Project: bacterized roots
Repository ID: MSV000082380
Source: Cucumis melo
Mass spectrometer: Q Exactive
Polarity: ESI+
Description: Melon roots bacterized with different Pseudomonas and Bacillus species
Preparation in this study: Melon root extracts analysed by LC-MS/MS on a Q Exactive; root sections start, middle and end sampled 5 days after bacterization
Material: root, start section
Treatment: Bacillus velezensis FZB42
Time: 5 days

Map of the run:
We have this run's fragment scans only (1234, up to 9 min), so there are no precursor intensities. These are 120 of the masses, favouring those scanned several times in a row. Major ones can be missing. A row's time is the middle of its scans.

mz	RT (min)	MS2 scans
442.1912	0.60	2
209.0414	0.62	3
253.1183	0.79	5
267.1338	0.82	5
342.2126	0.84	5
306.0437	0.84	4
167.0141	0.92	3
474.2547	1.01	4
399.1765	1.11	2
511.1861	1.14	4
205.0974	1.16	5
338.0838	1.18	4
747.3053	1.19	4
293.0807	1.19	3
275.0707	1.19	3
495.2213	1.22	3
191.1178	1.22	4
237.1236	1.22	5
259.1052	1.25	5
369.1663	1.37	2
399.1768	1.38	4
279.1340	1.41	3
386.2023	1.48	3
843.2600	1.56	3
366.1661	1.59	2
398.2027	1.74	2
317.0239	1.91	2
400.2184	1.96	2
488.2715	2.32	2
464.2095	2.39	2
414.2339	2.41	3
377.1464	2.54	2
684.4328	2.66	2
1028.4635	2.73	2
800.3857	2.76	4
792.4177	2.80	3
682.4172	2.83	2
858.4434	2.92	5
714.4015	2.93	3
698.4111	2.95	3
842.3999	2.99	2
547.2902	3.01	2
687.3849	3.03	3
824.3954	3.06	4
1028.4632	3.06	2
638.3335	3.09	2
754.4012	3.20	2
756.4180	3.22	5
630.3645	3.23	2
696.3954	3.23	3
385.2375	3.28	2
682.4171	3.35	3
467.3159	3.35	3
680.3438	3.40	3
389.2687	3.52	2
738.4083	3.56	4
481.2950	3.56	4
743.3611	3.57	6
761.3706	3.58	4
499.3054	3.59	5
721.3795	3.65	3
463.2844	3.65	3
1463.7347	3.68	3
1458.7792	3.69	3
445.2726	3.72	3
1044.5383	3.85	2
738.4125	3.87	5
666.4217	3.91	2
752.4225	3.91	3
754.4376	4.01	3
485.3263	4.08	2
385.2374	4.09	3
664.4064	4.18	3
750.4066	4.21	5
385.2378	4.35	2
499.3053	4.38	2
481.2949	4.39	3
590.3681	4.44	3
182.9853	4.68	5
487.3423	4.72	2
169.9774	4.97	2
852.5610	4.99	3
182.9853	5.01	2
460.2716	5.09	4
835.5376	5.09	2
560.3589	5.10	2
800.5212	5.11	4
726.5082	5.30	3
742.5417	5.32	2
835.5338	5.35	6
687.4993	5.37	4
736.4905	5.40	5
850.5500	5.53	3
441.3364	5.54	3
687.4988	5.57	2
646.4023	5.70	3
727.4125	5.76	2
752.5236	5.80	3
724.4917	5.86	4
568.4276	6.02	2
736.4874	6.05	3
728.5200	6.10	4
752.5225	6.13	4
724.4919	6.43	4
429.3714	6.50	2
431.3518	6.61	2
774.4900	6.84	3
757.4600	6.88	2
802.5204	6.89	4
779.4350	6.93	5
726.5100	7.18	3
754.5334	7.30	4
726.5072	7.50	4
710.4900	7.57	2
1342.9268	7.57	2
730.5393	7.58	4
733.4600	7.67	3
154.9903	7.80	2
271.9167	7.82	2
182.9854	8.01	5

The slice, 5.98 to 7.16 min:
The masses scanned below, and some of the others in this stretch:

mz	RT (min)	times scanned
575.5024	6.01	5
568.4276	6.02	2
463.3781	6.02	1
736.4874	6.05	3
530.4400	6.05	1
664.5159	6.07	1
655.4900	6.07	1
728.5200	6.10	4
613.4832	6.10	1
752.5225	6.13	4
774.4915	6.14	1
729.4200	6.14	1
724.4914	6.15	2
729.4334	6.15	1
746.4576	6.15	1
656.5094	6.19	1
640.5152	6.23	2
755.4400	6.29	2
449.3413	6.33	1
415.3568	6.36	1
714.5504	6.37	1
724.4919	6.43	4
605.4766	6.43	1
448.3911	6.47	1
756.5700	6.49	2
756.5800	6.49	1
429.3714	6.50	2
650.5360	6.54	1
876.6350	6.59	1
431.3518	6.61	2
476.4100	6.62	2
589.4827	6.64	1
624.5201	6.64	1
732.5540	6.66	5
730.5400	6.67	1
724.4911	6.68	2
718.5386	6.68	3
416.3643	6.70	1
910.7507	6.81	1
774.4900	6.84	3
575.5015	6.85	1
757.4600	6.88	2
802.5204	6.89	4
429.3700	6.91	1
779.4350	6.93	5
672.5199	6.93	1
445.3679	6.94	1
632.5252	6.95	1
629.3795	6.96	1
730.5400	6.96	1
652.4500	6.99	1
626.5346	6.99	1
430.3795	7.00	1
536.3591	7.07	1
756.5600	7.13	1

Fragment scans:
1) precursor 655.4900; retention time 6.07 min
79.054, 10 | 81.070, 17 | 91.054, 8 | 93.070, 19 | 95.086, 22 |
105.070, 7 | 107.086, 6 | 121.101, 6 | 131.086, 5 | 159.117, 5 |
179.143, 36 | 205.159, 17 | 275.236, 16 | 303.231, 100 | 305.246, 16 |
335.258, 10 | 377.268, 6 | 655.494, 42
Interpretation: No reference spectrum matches. No confident formula. Small ions: 159.117 C12H15+, 131.086 C10H11+, 107.086 C8H11+, 105.070 C8H9+, 95.086 C7H11+, 93.070 C7H9+, 91.054 C7H7+, 81.070 C6H9+, 79.054 C6H7+.

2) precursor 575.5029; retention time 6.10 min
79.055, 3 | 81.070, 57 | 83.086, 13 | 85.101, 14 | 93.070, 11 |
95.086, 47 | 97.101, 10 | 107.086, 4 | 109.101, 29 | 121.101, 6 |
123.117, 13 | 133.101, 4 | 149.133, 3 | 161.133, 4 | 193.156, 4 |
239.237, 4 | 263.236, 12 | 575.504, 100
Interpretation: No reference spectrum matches. Ranked ion formulas (unconfirmed): C37H67O4+, score 0.85. Under C37H67O4+: fragments: 263.236 C18H31O+, 239.237 C16H31O+, 161.133 C12H17+, 149.133 C11H17+, 133.101 C10H13+, 123.117 C9H15+, 109.101 C8H13+, 107.086 C8H11+, 97.101 C7H13+, 95.086 C7H11+, 93.070 C7H9+, 85.101 C6H13+, 83.086 C6H11+, 81.070 C6H9+, 79.055 C6H7+.

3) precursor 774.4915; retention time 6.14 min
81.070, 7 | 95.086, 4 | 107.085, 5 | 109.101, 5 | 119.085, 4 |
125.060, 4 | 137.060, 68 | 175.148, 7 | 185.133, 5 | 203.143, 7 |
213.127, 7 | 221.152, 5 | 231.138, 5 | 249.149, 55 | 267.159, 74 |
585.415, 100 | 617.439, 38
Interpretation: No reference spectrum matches. No confident formula. Small ions: 107.085 C8H11+, 81.070 C6H9+.

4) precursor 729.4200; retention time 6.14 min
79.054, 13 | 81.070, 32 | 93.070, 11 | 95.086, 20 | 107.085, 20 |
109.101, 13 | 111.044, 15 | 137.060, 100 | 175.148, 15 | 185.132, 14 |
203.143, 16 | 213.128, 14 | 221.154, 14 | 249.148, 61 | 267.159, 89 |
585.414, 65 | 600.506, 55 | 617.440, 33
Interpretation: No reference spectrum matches. Ranked ion formulas (unconfirmed): C41H61O11+, score 0.56; C34H66O14P+, score 0.28; C39H62NaO11+, score 0.14. Top candidate: [M+H]+ of C41H60O11. Under C41H61O11+: fragment formulas: 585.414 C36H57O6+, 267.159 C15H23O4+, 249.148 C15H21O3+, 221.154 C14H21O2+, 213.128 C15H17O+, 203.143 C14H19O+, 185.132 C14H17+, 175.148 C13H19+, 137.060 C8H9O2+, 111.044 C6H7O2+, 109.101 C8H13+, 107.085 C8H11+, 95.086 C7H11+, 93.070 C7H9+, 81.070 C6H9+, 79.054 C6H7+.

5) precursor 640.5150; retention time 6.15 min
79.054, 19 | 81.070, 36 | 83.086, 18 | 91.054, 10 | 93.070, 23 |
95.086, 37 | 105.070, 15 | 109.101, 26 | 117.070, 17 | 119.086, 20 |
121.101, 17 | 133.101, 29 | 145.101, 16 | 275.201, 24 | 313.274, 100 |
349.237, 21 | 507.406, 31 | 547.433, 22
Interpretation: Best ion formula, uncertain: C37H70NO7+. Estimated probability 0.76.
Peak assignments:
- 79.054: C6H7+
- 81.070: C6H9+
- 83.086: C6H11+
- 91.054: C7H7+
- 93.070: C7H9+
- 95.086: C7H11+
- 105.070: C8H9+
- 109.101: C8H13+
- 117.070: C9H9+
- 119.086: C9H11+
- 133.101: C10H13+
- 145.101: C11H13+
- 275.201: C18H27O2+
- 313.274: C19H37O3+
- 349.237: C21H33O4+

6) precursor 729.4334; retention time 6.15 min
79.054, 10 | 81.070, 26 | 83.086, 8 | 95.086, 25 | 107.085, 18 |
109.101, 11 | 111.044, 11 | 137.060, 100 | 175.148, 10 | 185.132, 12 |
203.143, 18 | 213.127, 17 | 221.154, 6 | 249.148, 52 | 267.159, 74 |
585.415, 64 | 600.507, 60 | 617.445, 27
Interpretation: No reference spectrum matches. No confident formula. Small ions: 111.044 C6H7O2+, 109.101 C8H13+, 107.085 C8H11+, 95.086 C7H11+, 83.086 C6H11+, 81.070 C6H9+, 79.054 C6H7+.

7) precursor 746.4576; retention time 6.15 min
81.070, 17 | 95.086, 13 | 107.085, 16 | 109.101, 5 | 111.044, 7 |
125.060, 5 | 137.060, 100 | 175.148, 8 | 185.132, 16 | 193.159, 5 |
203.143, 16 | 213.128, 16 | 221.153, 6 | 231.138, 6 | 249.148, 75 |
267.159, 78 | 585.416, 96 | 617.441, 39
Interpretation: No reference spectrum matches. No confident formula. Small ions: 125.060 C7H9O2+, 111.044 C6H7O2+, 109.101 C8H13+, 107.085 C8H11+, 95.086 C7H11+, 81.070 C6H9+.

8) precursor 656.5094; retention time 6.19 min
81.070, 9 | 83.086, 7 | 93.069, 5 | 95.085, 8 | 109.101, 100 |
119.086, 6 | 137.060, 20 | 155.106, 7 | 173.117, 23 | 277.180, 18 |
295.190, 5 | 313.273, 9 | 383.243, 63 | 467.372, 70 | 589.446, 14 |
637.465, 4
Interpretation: Best ion formula, uncertain: C37H70NO8+.
Peak assignments:
- 81.070: C6H9+
- 83.086: C6H11+
- 93.069: C7H9+
- 95.085: C7H11+
- 109.101: C8H13+
- 119.086: C9H11+
- 137.060: C8H9O2+
- 155.106: C9H15O2+
- 173.117: C9H17O3+
- 277.180: C17H25O3+
- 295.190: C17H27O4+
- 313.273: C19H37O3+
- 383.243: C21H35O6+
- 467.372: C28H51O5+
- 589.446: C36H61O6+

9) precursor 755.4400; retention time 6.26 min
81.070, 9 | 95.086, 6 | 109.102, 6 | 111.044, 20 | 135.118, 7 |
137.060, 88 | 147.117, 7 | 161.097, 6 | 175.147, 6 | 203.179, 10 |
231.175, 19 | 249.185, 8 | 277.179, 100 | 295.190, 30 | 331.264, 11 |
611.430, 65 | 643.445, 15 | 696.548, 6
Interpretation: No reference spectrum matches. No confident formula. Small ions: 147.117 C11H15+, 135.118 C10H15+, 111.044 C6H7O2+, 109.102 C8H13+, 95.086 C7H11+, 81.070 C6H9+.

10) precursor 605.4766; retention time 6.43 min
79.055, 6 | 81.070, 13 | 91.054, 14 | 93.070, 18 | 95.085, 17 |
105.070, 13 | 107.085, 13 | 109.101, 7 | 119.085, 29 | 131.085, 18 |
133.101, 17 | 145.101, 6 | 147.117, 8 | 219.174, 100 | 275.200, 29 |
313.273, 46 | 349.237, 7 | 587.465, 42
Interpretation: Best ion formula, uncertain: C37H65O6+.
Peak assignments:
- 79.055: C6H7+
- 81.070: C6H9+
- 91.054: C7H7+
- 93.070: C7H9+
- 95.085: C7H11+
- 105.070: C8H9+
- 107.085: C8H11+
- 109.101: C8H13+
- 119.085: C9H11+
- 131.085: C10H11+
- 133.101: C10H13+
- 145.101: C11H13+
- 147.117: C11H15+
- 219.174: C15H23O+
- 275.200: C18H27O2+
- 313.273: C19H37O3+
- 349.237: C21H33O4+
- 587.465: C37H63O5+ loss of H2O

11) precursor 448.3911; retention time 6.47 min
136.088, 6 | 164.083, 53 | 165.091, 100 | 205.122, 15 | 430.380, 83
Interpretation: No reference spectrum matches. Ranked ion formulas (unconfirmed): C27H50N3O2+, score 0.81. Top candidate: [M+H]+ of C27H49N3O2. Under C27H50N3O2+: peaks explained: 430.380 C27H48N3O+, 205.122 C13H17O2+, 165.091 C10H13O2+. Precursor loses H2O to 430.380.

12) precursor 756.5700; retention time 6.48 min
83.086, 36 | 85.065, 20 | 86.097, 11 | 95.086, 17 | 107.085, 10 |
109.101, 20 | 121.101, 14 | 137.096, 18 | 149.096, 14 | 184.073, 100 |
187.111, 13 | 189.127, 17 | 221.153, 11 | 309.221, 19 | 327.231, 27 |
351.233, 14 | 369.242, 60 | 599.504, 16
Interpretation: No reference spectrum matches. Ranked ion formulas (unconfirmed): C46H79NO5P+, score 0.19. Small ions: 149.096 C10H13O+, 137.096 C9H13O+, 109.101 C8H13+, 107.085 C8H11+, 95.086 C7H11+, 86.097 C5H12N+, 85.065 C5H9O+, 83.086 C6H11+.

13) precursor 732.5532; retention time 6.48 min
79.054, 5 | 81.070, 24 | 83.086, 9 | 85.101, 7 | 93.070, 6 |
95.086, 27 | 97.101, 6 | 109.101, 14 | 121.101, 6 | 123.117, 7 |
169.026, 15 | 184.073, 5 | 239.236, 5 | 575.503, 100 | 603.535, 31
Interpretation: C40H79NO8P+; most likely C40H75O8P as [M+NH4]+. No structure assigned. Estimated probability 0.98. Likely class: Glycerophospholipids.
Peak assignments:
- 79.054: C6H7+
- 81.070: C6H9+
- 83.086: C6H11+
- 85.101: C6H13+
- 93.070: C7H9+
- 95.086: C7H11+
- 97.101: C7H13+
- 109.101: C8H13+
- 123.117: C9H15+
- 169.026: C4H10O5P+
- 184.073: C5H15NO4P+
- 575.503: C37H67O4+
- 603.535: C39H71O4+

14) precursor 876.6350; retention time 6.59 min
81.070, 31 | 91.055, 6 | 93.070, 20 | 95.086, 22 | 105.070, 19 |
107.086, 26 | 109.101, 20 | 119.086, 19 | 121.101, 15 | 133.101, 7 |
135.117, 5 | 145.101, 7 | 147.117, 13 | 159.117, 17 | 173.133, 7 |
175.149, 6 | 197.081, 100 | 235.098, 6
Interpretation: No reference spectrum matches. No confident formula. Small ions: 173.133 C13H17+, 159.117 C12H15+, 147.117 C11H15+, 145.101 C11H13+, 135.117 C10H15+, 133.101 C10H13+, 119.086 C9H11+, 109.101 C8H13+, 107.086 C8H11+, 105.070 C8H9+, 95.086 C7H11+, 93.070 C7H9+, 91.055 C7H7+, 81.070 C6H9+.

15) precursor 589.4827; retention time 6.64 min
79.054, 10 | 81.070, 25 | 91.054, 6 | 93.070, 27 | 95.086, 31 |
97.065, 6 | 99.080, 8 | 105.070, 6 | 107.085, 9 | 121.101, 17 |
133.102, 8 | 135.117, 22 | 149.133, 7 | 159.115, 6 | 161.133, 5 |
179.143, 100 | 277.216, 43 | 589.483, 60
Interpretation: Best ion formula, uncertain: C37H65O5+.
Peak assignments:
- 79.054: C6H7+
- 81.070: C6H9+
- 91.054: C7H7+
- 93.070: C7H9+
- 95.086: C7H11+
- 97.065: C6H9O+
- 99.080: C6H11O+
- 105.070: C8H9+
- 107.085: C8H11+
- 133.102: C10H13+
- 135.117: C10H15+
- 149.133: C11H17+
- 161.133: C12H17+
- 179.143: C12H19O+
- 277.216: C18H29O2+
- 589.483: precursor

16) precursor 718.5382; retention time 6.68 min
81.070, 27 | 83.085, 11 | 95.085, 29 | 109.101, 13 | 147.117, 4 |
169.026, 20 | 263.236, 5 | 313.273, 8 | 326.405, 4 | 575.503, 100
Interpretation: [M+NH4]+ of C39H73O8P; a weak lead is 1-palmitoyl-2-linoleoyl-glycero-3-phosphoethanol, CCCCCC=CCC=CCCCCCCCC(=O)OC(COC(=O)CCCCCCCCCCCCCCC)COP(=O)(O)OCC or something close to it. Estimated probability 0.65. Likely class: Glycerophospholipids.
Peak assignments:
- 81.070: C6H9+
- 83.085: C6H11+
- 95.085: C7H11+
- 109.101: C8H13+
- 147.117: C11H15+
- 169.026: C4H10O5P+
- 263.236: C18H31O+
- 313.273: C19H37O3+
- 575.503: C37H67O4+

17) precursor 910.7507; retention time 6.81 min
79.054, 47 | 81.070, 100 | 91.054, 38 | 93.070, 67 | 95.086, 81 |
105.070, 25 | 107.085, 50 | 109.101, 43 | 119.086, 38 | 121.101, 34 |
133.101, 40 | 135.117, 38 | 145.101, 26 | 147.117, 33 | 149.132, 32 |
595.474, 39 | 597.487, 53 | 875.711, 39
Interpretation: C57H100NO7+; most likely C57H96O7 as [M+NH4]+. No structure assigned. Estimated probability 0.89.
Peak assignments:
- 79.054: C6H7+
- 81.070: C6H9+
- 91.054: C7H7+
- 93.070: C7H9+
- 95.086: C7H11+
- 105.070: C8H9+
- 107.085: C8H11+
- 109.101: C8H13+
- 119.086: C9H11+
- 133.101: C10H13+
- 135.117: C10H15+
- 145.101: C11H13+
- 147.117: C11H15+
- 149.132: C11H17+
- 595.474: C39H63O4+
- 597.487: C39H65O4+
- 875.711: C57H95O6+ loss of H2O + NH3

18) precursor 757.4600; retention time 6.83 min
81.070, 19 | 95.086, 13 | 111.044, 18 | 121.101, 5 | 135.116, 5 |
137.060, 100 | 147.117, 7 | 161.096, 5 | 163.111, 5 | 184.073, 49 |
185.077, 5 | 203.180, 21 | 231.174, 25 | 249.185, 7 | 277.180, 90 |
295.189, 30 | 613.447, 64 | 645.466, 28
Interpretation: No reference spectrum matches. No confident formula. Small ions: 147.117 C11H15+, 111.044 C6H7O2+, 95.086 C7H11+, 81.070 C6H9+.

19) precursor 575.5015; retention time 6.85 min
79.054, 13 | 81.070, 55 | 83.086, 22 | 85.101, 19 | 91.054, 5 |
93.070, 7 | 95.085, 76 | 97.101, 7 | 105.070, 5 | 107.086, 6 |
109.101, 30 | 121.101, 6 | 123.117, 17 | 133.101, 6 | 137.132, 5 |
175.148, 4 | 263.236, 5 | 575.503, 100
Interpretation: C37H67O4+; most likely C37H68O5 as [M+H-H2O]+. No structure assigned. Estimated probability 0.81. Likely class: Glycerolipids. A better scan would help confirm this.
Peak assignments:
- 79.054: C6H7+
- 81.070: C6H9+
- 83.086: C6H11+
- 85.101: C6H13+
- 91.054: C7H7+
- 93.070: C7H9+
- 95.085: C7H11+
- 97.101: C7H13+
- 105.070: C8H9+
- 107.086: C8H11+
- 109.101: C8H13+
- 123.117: C9H15+
- 133.101: C10H13+
- 137.132: C10H17+
- 175.148: C13H19+
- 263.236: C18H31O+
- 575.503: precursor

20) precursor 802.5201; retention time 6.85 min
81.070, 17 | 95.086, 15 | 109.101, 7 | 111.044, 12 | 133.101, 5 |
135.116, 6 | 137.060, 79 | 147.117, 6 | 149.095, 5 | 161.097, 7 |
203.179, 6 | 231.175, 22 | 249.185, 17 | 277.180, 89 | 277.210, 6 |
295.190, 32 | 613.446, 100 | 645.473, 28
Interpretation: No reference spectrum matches. No confident formula. Small ions: 147.117 C11H15+, 135.116 C10H15+, 133.101 C10H13+, 111.044 C6H7O2+, 109.101 C8H13+, 95.086 C7H11+, 81.070 C6H9+.

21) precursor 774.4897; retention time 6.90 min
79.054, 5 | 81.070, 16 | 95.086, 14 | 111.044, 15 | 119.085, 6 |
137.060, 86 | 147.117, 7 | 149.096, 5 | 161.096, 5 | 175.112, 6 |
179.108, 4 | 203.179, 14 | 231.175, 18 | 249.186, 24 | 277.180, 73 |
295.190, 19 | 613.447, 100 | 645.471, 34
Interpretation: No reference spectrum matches. No confident formula. Small ions: 149.096 C10H13O+, 147.117 C11H15+, 119.085 C9H11+, 111.044 C6H7O2+, 95.086 C7H11+, 81.070 C6H9+.

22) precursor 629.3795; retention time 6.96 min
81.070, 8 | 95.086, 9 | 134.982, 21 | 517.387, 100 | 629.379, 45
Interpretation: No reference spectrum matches. Ranked ion formulas (unconfirmed): C31H59NaO9P+, score 0.34. Small ions: 95.086 C7H11+, 81.070 C6H9+.

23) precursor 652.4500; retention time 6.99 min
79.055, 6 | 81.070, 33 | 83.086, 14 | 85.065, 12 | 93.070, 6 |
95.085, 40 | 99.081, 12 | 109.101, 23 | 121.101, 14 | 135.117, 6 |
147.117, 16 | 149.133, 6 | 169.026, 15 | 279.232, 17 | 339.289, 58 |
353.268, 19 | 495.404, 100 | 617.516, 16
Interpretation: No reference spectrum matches. No confident formula. Small ions: 149.133 C11H17+, 147.117 C11H15+, 135.117 C10H15+, 109.101 C8H13+, 99.081 C6H11O+, 95.085 C7H11+, 93.070 C7H9+, 85.065 C5H9O+, 83.086 C6H11+, 81.070 C6H9+, 79.055 C6H7+.

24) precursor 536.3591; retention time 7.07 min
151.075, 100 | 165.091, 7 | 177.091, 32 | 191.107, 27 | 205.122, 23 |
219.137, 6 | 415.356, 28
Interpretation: Best ion formula, uncertain: C30H50NO7+. Estimated probability 0.66.
Peak assignments:
- 151.075: C9H11O2+
- 165.091: C10H13O2+
- 177.091: C11H13O2+
- 191.107: C12H15O2+
- 205.122: C13H17O2+
- 219.137: C14H19O2+
- 415.356: C28H47O2+

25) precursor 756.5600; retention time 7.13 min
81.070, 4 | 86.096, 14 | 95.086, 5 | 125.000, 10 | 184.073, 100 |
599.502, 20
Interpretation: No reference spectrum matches. Ranked ion formulas (unconfirmed): C40H79NNaO10+, score 0.64. Top candidate: [M+Na]+ of C40H79NO10. Under C40H79NNaO10+: peaks explained: 95.086 C7H11+, 86.096 C5H12N+, 81.070 C6H9+.

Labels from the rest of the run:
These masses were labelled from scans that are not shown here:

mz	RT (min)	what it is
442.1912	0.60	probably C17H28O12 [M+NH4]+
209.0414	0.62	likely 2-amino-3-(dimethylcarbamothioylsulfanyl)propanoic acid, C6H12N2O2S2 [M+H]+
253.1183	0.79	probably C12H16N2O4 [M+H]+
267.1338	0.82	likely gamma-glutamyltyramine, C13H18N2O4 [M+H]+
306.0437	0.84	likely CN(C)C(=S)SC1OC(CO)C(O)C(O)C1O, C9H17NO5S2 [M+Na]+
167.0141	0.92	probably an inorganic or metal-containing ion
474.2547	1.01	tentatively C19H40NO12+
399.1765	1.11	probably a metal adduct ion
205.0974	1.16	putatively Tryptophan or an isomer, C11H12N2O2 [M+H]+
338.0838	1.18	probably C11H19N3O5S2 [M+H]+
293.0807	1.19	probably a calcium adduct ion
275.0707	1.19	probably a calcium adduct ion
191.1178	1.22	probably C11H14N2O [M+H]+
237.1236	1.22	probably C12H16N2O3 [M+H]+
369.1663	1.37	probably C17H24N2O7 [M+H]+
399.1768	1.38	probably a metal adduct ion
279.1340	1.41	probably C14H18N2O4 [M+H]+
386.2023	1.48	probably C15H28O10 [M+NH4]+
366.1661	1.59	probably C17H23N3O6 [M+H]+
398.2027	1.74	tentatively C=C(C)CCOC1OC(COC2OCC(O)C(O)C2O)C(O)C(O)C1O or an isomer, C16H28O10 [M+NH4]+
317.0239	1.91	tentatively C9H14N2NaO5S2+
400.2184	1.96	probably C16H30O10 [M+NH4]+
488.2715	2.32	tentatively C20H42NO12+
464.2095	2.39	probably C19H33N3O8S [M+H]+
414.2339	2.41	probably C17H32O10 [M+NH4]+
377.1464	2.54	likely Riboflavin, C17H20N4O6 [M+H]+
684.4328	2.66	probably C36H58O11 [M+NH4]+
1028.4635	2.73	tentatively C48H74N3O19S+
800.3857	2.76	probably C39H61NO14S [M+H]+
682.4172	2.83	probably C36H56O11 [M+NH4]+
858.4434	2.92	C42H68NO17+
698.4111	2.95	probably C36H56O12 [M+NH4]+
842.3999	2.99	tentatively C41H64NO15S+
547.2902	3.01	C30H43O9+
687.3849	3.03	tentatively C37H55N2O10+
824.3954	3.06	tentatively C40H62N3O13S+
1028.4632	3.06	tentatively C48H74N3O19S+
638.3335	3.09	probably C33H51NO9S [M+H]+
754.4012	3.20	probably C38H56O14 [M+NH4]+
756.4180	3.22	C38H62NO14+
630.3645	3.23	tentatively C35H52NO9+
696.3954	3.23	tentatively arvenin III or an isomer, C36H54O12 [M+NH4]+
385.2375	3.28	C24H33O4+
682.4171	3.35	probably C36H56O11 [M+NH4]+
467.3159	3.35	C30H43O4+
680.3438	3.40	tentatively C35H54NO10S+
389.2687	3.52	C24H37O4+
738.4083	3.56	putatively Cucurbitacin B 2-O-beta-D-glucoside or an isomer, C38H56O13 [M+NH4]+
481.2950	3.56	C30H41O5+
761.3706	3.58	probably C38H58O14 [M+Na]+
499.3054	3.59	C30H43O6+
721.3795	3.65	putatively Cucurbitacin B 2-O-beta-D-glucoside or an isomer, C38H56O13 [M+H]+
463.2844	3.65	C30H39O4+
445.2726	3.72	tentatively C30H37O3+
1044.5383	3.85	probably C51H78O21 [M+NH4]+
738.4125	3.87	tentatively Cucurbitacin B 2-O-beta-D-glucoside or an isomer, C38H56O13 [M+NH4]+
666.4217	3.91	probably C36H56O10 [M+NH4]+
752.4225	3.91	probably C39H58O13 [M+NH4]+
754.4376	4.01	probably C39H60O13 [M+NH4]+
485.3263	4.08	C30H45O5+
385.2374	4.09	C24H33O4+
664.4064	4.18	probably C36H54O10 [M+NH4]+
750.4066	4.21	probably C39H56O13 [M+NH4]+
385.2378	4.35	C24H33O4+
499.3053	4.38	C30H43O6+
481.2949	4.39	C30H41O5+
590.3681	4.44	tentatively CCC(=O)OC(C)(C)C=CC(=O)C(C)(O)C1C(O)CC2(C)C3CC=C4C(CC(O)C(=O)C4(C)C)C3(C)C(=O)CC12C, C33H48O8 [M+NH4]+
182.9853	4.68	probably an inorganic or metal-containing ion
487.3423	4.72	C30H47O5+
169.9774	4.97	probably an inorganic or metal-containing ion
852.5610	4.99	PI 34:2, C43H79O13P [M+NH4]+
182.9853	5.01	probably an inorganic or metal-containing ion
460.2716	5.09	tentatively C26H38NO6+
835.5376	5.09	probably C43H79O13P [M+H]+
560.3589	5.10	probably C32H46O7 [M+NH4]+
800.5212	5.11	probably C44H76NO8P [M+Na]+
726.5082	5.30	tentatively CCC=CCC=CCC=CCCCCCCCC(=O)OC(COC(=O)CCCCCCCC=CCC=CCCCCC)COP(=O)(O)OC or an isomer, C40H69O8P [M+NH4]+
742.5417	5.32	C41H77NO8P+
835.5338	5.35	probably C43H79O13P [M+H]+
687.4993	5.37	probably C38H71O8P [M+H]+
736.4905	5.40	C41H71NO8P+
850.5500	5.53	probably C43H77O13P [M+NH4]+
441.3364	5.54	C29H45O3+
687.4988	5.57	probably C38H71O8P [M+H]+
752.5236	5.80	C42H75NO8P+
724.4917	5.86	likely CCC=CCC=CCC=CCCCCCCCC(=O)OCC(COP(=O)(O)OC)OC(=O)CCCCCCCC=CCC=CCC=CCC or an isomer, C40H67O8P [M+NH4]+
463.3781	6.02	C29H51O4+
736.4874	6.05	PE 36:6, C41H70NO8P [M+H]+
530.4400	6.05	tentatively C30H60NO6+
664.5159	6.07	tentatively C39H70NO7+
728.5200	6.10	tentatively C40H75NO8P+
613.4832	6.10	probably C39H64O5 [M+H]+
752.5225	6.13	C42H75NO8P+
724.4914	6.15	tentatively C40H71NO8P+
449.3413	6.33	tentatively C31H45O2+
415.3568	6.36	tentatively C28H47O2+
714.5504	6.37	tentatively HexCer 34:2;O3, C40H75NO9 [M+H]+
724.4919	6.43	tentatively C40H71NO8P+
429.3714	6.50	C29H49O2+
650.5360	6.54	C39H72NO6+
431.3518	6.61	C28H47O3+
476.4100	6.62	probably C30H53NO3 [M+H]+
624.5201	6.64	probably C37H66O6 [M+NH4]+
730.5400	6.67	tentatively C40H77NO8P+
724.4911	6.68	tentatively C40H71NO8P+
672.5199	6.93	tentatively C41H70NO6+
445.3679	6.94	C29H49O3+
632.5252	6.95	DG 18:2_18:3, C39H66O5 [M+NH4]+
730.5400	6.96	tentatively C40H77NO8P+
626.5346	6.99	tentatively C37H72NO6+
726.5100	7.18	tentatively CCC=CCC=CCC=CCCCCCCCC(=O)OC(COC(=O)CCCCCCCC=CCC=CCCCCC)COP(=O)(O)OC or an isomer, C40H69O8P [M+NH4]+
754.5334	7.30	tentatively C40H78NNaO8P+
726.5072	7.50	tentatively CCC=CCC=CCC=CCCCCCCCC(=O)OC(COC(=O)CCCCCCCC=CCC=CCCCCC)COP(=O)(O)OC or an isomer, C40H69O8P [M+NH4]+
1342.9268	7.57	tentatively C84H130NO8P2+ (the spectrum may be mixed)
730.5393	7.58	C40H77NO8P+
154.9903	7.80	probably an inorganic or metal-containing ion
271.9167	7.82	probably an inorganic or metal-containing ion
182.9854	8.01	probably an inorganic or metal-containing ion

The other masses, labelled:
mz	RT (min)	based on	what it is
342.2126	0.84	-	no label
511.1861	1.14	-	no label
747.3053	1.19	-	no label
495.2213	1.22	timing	probably [2M+Na]+ of the molecule that gives 237.1236 (C12H16N2O3)
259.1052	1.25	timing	probably [M+Na]+ of the molecule that gives 237.1236 (C12H16N2O3)
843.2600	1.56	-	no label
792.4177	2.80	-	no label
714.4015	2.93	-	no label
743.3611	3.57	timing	probably [M+Na]+ of the molecule that gives 721.3795 (putatively Cucurbitacin B 2-O-beta-D-glucoside or an isomer)
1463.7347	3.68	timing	probably [2M+Na]+ of the molecule that gives 721.3795 (putatively Cucurbitacin B 2-O-beta-D-glucoside or an isomer)
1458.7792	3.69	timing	probably [2M+NH4]+ of the molecule that gives 721.3795 (putatively Cucurbitacin B 2-O-beta-D-glucoside or an isomer)
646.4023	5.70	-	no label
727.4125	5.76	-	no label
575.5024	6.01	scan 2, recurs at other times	no label (perhaps background, or a peak's tail)
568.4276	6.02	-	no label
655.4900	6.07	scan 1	no label
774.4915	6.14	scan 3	no label
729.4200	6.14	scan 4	no label
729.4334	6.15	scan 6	no label
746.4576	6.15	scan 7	no label
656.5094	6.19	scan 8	tentatively C37H70NO8+
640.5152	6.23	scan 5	tentatively C37H70NO7+
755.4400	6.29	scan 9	no label
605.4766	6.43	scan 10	tentatively C37H65O6+
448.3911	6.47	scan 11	no label
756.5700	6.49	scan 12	no label
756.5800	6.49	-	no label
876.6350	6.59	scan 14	no label
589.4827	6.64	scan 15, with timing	probably [M+H-H2O]+ of the molecule that gives 624.5201 (C37H66O6)
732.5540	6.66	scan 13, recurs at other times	probably C40H75O8P [M+NH4]+ (perhaps background, or a peak's tail)
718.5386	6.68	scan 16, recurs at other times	tentatively 1-palmitoyl-2-linoleoyl-glycero-3-phosphoethanol or an isomer, C39H73O8P [M+NH4]+ (perhaps background, or a peak's tail)
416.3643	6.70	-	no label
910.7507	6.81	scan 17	probably C57H96O7 [M+NH4]+
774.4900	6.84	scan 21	no label
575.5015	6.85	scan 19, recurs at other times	probably C37H68O5 [M+H-H2O]+ (perhaps background, or a peak's tail)
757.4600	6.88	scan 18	no label
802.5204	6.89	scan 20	no label
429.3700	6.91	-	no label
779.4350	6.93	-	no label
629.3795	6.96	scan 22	no label
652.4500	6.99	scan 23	no label
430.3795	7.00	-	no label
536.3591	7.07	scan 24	tentatively C30H50NO7+
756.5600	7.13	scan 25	no label
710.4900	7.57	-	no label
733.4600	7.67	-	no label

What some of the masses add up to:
- At 1.22 min, 3 masses probably come from one molecule, C12H16N2O3: 237.1236 [M+H]+, 259.1052 [M+Na]+ and 495.2213 [2M+Na]+.
- At 3.65 min, 4 masses probably come from one molecule, putatively Cucurbitacin B 2-O-beta-D-glucoside or an isomer (C38H56O13): 721.3795 [M+H]+, 743.3611 [M+Na]+, 1463.7347 [2M+Na]+ and 1458.7792 [2M+NH4]+.
- At 6.64 min, 2 masses probably come from one molecule, C37H66O6: 624.5201 [M+NH4]+ and 589.4827 [M+H-H2O]+.